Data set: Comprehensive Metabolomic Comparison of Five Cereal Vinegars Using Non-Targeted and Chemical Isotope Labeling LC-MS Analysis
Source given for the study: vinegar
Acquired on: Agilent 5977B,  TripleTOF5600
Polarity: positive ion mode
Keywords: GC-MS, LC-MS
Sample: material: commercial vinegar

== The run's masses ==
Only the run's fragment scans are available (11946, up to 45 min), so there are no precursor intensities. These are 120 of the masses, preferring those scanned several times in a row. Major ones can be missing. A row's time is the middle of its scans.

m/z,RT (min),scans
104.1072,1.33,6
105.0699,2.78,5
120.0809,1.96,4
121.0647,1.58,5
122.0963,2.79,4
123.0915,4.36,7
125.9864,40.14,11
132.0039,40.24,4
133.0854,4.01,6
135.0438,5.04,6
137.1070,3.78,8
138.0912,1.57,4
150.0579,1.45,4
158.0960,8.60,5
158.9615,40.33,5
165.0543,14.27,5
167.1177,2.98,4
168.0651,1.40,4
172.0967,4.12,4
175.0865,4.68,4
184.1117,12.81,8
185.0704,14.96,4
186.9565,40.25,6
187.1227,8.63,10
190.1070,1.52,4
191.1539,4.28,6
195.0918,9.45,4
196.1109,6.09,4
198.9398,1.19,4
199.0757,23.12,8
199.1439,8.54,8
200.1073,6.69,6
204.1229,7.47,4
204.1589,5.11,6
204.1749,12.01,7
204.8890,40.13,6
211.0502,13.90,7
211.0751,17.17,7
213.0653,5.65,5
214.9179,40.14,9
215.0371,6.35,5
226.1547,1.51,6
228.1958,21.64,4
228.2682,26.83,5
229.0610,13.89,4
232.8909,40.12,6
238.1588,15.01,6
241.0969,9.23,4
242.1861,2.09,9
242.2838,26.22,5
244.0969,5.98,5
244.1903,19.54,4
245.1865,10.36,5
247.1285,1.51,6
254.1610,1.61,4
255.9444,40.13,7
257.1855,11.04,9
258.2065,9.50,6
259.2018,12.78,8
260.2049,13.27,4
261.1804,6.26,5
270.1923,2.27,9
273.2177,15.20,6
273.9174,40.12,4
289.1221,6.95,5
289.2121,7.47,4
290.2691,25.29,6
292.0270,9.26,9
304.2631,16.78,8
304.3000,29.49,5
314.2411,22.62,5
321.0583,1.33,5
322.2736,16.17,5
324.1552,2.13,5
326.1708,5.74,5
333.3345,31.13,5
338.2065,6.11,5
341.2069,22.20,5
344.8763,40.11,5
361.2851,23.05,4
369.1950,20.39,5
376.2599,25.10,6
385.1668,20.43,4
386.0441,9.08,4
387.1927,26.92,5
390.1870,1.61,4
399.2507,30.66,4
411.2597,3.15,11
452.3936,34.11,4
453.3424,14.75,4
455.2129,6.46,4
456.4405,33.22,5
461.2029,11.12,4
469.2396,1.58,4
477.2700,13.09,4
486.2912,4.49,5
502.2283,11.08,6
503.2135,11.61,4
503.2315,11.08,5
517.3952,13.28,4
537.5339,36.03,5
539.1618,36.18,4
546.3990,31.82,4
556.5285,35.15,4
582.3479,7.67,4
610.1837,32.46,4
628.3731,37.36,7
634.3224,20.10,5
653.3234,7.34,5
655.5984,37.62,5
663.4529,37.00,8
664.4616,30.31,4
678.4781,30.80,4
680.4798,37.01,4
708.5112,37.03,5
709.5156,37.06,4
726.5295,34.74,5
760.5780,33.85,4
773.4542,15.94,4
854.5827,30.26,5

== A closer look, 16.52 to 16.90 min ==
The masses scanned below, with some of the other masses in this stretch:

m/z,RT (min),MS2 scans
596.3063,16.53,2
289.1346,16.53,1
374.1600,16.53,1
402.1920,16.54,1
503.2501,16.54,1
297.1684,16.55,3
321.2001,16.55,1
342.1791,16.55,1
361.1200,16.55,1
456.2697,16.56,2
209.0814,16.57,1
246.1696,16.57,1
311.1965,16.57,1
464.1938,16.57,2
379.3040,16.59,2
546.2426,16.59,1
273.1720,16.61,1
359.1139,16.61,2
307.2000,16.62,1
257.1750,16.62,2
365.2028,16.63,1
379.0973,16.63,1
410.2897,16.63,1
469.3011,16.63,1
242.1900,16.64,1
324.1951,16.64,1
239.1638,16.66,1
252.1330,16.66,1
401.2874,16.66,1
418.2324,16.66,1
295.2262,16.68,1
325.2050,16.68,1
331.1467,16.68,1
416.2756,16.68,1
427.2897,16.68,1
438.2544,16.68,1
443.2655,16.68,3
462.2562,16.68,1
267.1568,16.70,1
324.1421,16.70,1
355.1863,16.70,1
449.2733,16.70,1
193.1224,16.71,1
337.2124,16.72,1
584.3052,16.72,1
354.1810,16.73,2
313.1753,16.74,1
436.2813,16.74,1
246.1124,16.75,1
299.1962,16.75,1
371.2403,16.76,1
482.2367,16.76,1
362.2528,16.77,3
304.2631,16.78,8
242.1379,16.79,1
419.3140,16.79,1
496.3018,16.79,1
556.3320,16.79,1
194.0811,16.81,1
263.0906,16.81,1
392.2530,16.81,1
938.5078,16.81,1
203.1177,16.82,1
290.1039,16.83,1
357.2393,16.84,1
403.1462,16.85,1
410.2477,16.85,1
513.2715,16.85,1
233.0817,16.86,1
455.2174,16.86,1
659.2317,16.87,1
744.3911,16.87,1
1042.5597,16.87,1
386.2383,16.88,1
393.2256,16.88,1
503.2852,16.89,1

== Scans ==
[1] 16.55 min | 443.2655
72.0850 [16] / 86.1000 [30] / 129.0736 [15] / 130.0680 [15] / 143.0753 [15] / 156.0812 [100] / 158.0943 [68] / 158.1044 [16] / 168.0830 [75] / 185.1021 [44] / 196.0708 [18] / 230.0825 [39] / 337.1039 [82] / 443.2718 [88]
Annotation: Tentative composition C24H35N4O4+. A better scan would help confirm this.

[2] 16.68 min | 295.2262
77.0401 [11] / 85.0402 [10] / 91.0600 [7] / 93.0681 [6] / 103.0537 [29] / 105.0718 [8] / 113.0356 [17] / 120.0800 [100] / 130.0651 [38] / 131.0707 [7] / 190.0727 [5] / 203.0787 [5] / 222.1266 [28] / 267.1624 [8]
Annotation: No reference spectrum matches. Formula: undetermined. Low-mass fragments fit 85.0402 C3H5N2O+.

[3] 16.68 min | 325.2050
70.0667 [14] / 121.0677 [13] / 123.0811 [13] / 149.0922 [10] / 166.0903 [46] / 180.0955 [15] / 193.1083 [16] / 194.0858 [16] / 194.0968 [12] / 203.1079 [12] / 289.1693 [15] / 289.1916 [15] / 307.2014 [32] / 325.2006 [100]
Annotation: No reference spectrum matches. Formula: undetermined.

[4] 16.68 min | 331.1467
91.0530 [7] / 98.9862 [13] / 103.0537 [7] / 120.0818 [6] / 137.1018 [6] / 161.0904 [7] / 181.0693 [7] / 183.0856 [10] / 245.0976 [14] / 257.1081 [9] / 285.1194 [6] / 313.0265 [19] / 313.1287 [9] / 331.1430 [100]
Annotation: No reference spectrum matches. Formula: undetermined. Low-mass fragments fit 120.0818 C8H10N+.

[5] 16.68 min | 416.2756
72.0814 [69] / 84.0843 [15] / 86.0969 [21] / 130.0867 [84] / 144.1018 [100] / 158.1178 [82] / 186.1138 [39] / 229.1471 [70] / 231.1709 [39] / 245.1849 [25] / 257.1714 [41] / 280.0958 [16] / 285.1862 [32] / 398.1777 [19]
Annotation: Likely formula C20H37N3O6 ([M+H]+, ion C20H38N3O6+). Class: Carboxylic acids and derivatives. A better scan would help confirm this.
Peaks:
- 72.0814 = C4H10N+
- 86.0969 = C5H12N+
- 130.0867 = C6H12NO2+
- 144.1018 = C7H14NO2+
- 158.1178 = C8H16NO2+
- 186.1138 = C9H16NO3+
- 231.1709 = C11H23N2O3+
- 245.1849 = C12H25N2O3+
- 285.1862 = C19H25O2+

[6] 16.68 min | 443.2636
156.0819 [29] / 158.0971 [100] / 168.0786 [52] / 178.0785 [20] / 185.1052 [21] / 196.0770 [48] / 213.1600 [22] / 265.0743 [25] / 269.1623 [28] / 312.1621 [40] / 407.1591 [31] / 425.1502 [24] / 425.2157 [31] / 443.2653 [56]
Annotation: Likely formula C24H34N4O4 ([M+H]+, ion C24H35N4O4+). A better scan would help confirm this.
Peaks:
- 156.0819 = C11H10N+
- 158.0971 = C11H12N+
- 168.0786 = C9H12O3+•
- 178.0785 = C14H10+•
- 196.0770 = C13H10NO+
- 213.1600 = C11H21N2O2+
- 269.1623 = C12H21N4O3+
- 443.2653 = C24H35N4O4+ (precursor)

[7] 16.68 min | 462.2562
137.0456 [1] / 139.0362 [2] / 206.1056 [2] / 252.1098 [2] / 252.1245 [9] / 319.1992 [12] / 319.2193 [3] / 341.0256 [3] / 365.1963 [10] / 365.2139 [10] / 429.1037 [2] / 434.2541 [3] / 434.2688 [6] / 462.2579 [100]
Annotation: Likely formula C22H37N3O6 ([M+Na]+, ion C22H37N3NaO6+). Class: Carboxylic acids and derivatives. Another ion of the same compound would help confirm this.
Peaks:
- 137.0456 = C4H9O5+
- 252.1245 = C13H18NO4+
- 319.1992 = C16H28N2NaO3+
- 462.2579 = C22H37N3NaO6+ (precursor)

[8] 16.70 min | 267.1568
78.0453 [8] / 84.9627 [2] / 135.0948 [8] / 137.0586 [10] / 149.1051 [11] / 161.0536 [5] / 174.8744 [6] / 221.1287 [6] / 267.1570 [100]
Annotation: The ion is C13H24NaO4+. Another ion of the same compound would help confirm this.

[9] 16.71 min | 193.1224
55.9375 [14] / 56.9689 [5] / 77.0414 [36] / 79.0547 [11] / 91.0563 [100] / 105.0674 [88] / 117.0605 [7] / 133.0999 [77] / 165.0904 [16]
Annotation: Tentative composition C12H17O2+. This spectrum alone may not be enough to confirm it. Much of the strong signal is not assigned to this ion.

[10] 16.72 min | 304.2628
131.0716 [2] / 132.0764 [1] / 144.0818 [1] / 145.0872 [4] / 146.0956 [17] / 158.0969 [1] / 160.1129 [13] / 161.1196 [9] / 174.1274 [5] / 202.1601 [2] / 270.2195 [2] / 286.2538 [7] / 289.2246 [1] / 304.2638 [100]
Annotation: Likely formula C20H33NO ([M+H]+, ion C20H34NO+).
Peaks:
- 144.0818 = C10H10N+
- 146.0956 = C10H12N+
- 158.0969 = C11H12N+
- 160.1129 = C11H14N+
- 161.1196 = C11H15N+•
- 174.1274 = C12H16N+
- 202.1601 = C14H20N+
- 286.2538 = C20H32N+ loss of H2O
- 304.2638 = C20H34NO+ (precursor)

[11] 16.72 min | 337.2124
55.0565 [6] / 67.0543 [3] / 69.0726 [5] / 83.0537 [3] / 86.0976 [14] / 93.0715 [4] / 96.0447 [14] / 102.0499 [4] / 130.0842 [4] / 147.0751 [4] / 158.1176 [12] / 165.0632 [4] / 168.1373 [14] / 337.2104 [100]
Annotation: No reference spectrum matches. Formula: undetermined. Low-mass fragments fit 86.0976 C5H12N+, 67.0543 C5H7+.

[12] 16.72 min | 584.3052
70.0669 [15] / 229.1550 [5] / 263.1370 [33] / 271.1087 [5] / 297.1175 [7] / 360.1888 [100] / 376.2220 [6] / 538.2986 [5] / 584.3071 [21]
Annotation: Likely formula C30H41N5O7 ([M+H]+, ion C30H42N5O7+). A better scan would help confirm this.
Peaks:
- 229.1550 = C11H21N2O3+
- 271.1087 = C15H15N2O3+
- 360.1888 = C14H26N5O6+
- 584.3071 = C30H42N5O7+ (precursor)

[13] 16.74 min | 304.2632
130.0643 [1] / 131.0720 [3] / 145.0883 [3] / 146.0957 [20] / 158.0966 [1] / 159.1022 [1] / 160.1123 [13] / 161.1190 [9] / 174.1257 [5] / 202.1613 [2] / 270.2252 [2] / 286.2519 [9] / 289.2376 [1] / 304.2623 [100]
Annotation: Likely formula C20H33NO ([M+H]+, ion C20H34NO+).
Peaks:
- 130.0643 = C9H8N+
- 145.0883 = C10H11N+•
- 146.0957 = C10H12N+
- 158.0966 = C11H12N+
- 160.1123 = C11H14N+
- 286.2519 = C20H32N+ loss of H2O
- 304.2623 = C20H34NO+ (precursor)

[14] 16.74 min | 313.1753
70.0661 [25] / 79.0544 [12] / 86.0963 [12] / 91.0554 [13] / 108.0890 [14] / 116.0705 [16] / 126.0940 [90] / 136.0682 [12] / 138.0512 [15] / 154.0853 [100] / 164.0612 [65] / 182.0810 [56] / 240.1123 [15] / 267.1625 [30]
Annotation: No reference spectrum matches. Formula: undetermined. Low-mass fragments fit 116.0705 C5H10NO2+, 91.0554 C7H7+, 86.0963 C5H12N+, 79.0544 C6H7+, 70.0661 C4H8N+.

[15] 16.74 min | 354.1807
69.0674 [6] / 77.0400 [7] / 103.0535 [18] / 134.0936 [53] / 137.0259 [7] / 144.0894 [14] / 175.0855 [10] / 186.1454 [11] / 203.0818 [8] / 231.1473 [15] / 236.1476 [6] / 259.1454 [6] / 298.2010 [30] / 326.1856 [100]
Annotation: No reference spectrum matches. Formula: undetermined. Mass differences fit CO to 326.1856.

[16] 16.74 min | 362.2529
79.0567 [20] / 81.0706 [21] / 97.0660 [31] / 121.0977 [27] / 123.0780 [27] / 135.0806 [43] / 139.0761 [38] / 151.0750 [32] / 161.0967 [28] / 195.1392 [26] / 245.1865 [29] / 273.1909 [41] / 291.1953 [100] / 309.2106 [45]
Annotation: Tentative composition C18H36NO6+.

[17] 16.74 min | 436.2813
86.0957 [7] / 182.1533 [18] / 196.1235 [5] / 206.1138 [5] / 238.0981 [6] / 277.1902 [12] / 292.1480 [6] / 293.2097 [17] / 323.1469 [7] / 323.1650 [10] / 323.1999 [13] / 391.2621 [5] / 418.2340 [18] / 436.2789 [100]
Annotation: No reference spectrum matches. Formula: undetermined. Mass differences fit CH3NO to 391.2621. Low-mass fragments fit 86.0957 C5H12N+.

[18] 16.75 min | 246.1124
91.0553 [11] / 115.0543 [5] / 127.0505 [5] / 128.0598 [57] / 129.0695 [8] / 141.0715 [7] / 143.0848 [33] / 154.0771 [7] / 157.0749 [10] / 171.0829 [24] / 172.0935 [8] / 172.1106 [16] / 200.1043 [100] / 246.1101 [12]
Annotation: The ion is C14H16NO3+. A better scan would help confirm this.

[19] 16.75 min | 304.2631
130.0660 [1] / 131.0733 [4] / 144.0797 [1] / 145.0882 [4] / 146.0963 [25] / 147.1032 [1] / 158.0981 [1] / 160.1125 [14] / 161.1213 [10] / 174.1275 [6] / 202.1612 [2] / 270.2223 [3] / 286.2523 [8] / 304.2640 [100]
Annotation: Likely formula C20H33NO ([M+H]+, ion C20H34NO+).
Peaks:
- 130.0660 = C9H8N+
- 131.0733 = C9H9N+•
- 145.0882 = C10H11N+•
- 146.0963 = C10H12N+
- 160.1125 = C11H14N+
- 161.1213 = C11H15N+•
- 174.1275 = C12H16N+
- 270.2223 = C19H28N+
- 286.2523 = C20H32N+ loss of H2O
- 304.2640 = C20H34NO+ (precursor)

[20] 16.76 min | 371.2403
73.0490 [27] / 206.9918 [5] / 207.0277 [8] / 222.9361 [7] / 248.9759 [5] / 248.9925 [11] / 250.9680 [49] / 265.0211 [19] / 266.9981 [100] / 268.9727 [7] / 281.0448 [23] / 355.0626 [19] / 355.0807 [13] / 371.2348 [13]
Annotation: Reads as siloxane background ion.

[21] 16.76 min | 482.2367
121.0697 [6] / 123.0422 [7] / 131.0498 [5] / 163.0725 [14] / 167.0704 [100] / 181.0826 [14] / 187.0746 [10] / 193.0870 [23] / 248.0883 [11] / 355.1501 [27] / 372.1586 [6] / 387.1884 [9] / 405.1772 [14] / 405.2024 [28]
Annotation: The ion is C24H36NO9+. A better scan would help confirm this.
Peaks:
- 131.0498 = C9H7O+
- 167.0704 = C9H11O3+
- 187.0746 = C12H11O2+
- 193.0870 = C11H13O3+
- 405.1772 = C21H27NO7+•
- 405.2024 = C18H31NO9+•

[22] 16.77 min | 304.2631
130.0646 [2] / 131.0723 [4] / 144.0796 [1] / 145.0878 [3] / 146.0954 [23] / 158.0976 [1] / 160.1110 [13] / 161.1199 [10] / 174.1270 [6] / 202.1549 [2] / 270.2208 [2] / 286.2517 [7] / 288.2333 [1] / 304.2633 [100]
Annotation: Likely formula C20H33NO ([M+H]+, ion C20H34NO+).

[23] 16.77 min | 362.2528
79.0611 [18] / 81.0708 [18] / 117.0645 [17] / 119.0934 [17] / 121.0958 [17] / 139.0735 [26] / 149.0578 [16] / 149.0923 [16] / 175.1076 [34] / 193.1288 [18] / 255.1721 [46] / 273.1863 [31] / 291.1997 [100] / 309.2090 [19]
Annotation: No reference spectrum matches. Formula: undetermined. Low-mass fragments fit 149.0923 C5H13N2O3+, 81.0708 C6H9+.

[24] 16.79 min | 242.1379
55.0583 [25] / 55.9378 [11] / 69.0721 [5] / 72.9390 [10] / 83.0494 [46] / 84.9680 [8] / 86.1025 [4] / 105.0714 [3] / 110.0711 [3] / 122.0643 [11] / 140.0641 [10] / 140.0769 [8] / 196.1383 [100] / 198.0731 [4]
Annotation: The ion is C12H20NO4+. A better scan would help confirm this. Much of the strong signal is not assigned to this ion.

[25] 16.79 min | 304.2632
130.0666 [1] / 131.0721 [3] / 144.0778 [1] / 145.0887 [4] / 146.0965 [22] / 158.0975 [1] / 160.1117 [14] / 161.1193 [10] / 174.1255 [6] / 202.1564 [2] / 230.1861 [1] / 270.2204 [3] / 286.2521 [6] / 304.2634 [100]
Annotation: Likely formula C20H33NO ([M+H]+, ion C20H34NO+).
Peaks:
- 145.0887 = C10H11N+•
- 146.0965 = C10H12N+
- 158.0975 = C11H12N+
- 160.1117 = C11H14N+
- 161.1193 = C11H15N+•
- 270.2204 = C19H28N+
- 286.2521 = C20H32N+ loss of H2O
- 304.2634 = C20H34NO+ (precursor)

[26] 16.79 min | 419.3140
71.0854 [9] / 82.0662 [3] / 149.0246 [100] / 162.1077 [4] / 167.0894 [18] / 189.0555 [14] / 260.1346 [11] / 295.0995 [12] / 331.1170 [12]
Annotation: [M+H]+ of C26H42O4; a weak lead is Diisononyl phthalate, CC(C)CCCCCCOC(=O)c1ccccc1C(=O)OCCCCCCC(C)C or something close to it. Class: Benzene and substituted derivatives.
Ranked candidates for C26H42O4 [M+H]+:
- Diisononyl phthalate, CC(C)CCCCCCOC(=O)c1ccccc1C(=O)OCCCCCCC(C)C 21%
- Octyl decyl phthalate, CCCCCCCCCCOC(=O)c1ccccc1C(=O)OCCCCCCCC 5%
- Dinonyl phthalate, CCCCCCCCCOC(=O)c1ccccc1C(=O)OCCCCCCCCC 4%
- CCCCC(C)CCCOC(=O)c1ccccc1C(=O)OCCCCCCC(C)C 4%
- 2-O-(5-methylhexyl) 1-O-undecyl benzene-1,2-dicarboxylate, CCCCCCCCCCCOC(=O)c1ccccc1C(=O)OCCCCC(C)C 4%
- other 62%
Peaks:
- 71.0854 = C5H11+
- 149.0246 = C8H5O3+
- 189.0555 = C11H9O3+

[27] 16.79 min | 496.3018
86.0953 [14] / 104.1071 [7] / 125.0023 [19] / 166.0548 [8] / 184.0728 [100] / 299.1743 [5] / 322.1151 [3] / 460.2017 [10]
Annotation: [M+H]+ of PC 15:0, C23H46NO8P.
Peaks:
- 104.1071 = C5H14NO+
- 184.0728 = C5H15NO4P+

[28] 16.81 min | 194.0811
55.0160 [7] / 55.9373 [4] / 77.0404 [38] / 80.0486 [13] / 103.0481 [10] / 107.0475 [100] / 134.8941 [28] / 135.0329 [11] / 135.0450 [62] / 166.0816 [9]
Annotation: Tentative composition C10H12NO3+. This spectrum alone may not be enough to confirm it. Much of the strong signal is not assigned to this ion.

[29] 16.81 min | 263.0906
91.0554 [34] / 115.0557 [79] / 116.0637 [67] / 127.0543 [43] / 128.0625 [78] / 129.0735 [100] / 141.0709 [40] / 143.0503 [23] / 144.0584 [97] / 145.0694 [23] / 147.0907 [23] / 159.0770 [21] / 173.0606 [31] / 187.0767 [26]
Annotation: The ion is C14H15O5+.
Peaks:
- 91.0554 = C7H7+
- 115.0557 = C9H7+
- 127.0543 = C10H7+
- 128.0625 = C10H8+•
- 141.0709 = C11H9+
- 143.0503 = C10H7O+
- 144.0584 = C10H8O+•
- 173.0606 = C11H9O2+ loss of C3H6O3
- 187.0767 = C12H11O2+ loss of C2H4O3

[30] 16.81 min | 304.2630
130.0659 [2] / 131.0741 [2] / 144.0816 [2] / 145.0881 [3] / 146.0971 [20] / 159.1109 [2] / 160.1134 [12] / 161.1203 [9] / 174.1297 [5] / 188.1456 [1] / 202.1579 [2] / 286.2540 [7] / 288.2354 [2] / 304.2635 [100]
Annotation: Likely formula C20H33NO ([M+H]+, ion C20H34NO+).
Peaks:
- 130.0659 = C9H8N+
- 131.0741 = C9H9N+•
- 144.0816 = C10H10N+
- 145.0881 = C10H11N+•
- 146.0971 = C10H12N+
- 160.1134 = C11H14N+
- 161.1203 = C11H15N+•
- 286.2540 = C20H32N+ loss of H2O
- 304.2635 = C20H34NO+ (precursor)

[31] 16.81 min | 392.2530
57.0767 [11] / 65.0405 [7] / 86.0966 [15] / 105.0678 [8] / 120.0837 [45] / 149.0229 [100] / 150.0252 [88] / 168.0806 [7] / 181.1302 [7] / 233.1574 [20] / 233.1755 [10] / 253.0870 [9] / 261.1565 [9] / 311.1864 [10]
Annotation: Tentative composition C19H35N3NaO4+. Another ion of the same compound would help confirm this.

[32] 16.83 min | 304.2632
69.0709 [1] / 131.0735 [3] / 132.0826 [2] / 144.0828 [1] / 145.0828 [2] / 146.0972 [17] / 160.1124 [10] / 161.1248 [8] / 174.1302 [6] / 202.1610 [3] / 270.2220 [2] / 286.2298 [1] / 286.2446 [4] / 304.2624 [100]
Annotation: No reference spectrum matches. Formula: undetermined. Low-mass fragments fit 160.1124 C11H14N+, 146.0972 C10H12N+, 69.0709 C5H9+.

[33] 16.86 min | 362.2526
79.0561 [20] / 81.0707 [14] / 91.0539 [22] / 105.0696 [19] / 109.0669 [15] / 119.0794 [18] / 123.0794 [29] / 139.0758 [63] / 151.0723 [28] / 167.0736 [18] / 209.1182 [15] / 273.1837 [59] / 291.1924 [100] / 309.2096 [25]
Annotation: Tentative composition C18H36NO6+. Much of the strong signal is not assigned to this ion.

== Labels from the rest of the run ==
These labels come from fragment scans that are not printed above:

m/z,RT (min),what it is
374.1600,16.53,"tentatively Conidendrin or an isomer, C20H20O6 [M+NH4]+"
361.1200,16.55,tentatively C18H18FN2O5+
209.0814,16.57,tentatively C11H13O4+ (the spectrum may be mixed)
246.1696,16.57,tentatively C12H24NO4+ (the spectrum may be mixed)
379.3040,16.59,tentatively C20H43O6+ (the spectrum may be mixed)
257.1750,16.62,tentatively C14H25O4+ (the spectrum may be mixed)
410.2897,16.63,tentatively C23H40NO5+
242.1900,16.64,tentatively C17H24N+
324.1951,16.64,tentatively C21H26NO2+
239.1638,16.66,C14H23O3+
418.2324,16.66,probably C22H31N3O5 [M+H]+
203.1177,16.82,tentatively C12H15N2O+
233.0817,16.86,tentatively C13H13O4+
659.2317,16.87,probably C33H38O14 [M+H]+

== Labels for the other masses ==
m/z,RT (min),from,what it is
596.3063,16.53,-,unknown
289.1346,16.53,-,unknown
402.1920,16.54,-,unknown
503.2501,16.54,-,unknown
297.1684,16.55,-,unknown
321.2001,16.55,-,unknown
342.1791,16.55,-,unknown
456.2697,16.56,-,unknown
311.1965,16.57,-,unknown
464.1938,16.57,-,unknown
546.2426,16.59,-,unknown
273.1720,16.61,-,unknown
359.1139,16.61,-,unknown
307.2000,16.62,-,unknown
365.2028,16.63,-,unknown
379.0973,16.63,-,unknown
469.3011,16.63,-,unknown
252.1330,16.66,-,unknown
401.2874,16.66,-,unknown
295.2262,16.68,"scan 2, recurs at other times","unknown (perhaps background, or a peak's tail)"
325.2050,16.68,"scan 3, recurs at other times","unknown (perhaps background, or a peak's tail)"
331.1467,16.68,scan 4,unknown
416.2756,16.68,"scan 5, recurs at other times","probably C20H37N3O6 [M+H]+ (perhaps background, or a peak's tail)"
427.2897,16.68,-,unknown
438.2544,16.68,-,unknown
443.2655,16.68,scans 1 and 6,probably C24H34N4O4 [M+H]+
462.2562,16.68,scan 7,probably C22H37N3O6 [M+Na]+
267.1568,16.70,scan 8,probably C13H24NaO4+
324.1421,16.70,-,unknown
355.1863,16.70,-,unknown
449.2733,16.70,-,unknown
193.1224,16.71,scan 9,tentatively C12H17O2+ (the spectrum may be mixed)
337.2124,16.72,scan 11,unknown
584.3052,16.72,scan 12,probably C30H41N5O7 [M+H]+
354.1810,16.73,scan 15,unknown
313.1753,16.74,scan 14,unknown
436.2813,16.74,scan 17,unknown
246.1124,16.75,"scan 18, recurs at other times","probably C14H16NO3+ (perhaps background, or a peak's tail)"
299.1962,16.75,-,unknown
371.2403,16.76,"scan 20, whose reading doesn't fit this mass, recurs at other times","unknown (perhaps background, or a peak's tail)"
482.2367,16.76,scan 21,probably C24H36NO9+
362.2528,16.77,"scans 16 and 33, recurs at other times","tentatively C18H36NO6+ (perhaps background, or a peak's tail)"
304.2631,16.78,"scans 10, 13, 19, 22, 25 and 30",probably C20H33NO [M+H]+
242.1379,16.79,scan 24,probably C12H20NO4+ (the spectrum may be mixed)
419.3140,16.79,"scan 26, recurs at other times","tentatively Diisononyl phthalate or an isomer, C26H42O4 [M+H]+, usually a lab contaminant (perhaps background, or a peak's tail)"
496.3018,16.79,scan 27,"PC 15:0, C23H46NO8P [M+H]+"
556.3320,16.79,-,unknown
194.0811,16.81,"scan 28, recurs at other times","tentatively C10H12NO3+ (the spectrum may be mixed) (perhaps background, or a peak's tail)"
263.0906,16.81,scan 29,C14H15O5+
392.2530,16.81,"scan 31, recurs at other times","tentatively C19H35N3NaO4+ (perhaps background, or a peak's tail)"
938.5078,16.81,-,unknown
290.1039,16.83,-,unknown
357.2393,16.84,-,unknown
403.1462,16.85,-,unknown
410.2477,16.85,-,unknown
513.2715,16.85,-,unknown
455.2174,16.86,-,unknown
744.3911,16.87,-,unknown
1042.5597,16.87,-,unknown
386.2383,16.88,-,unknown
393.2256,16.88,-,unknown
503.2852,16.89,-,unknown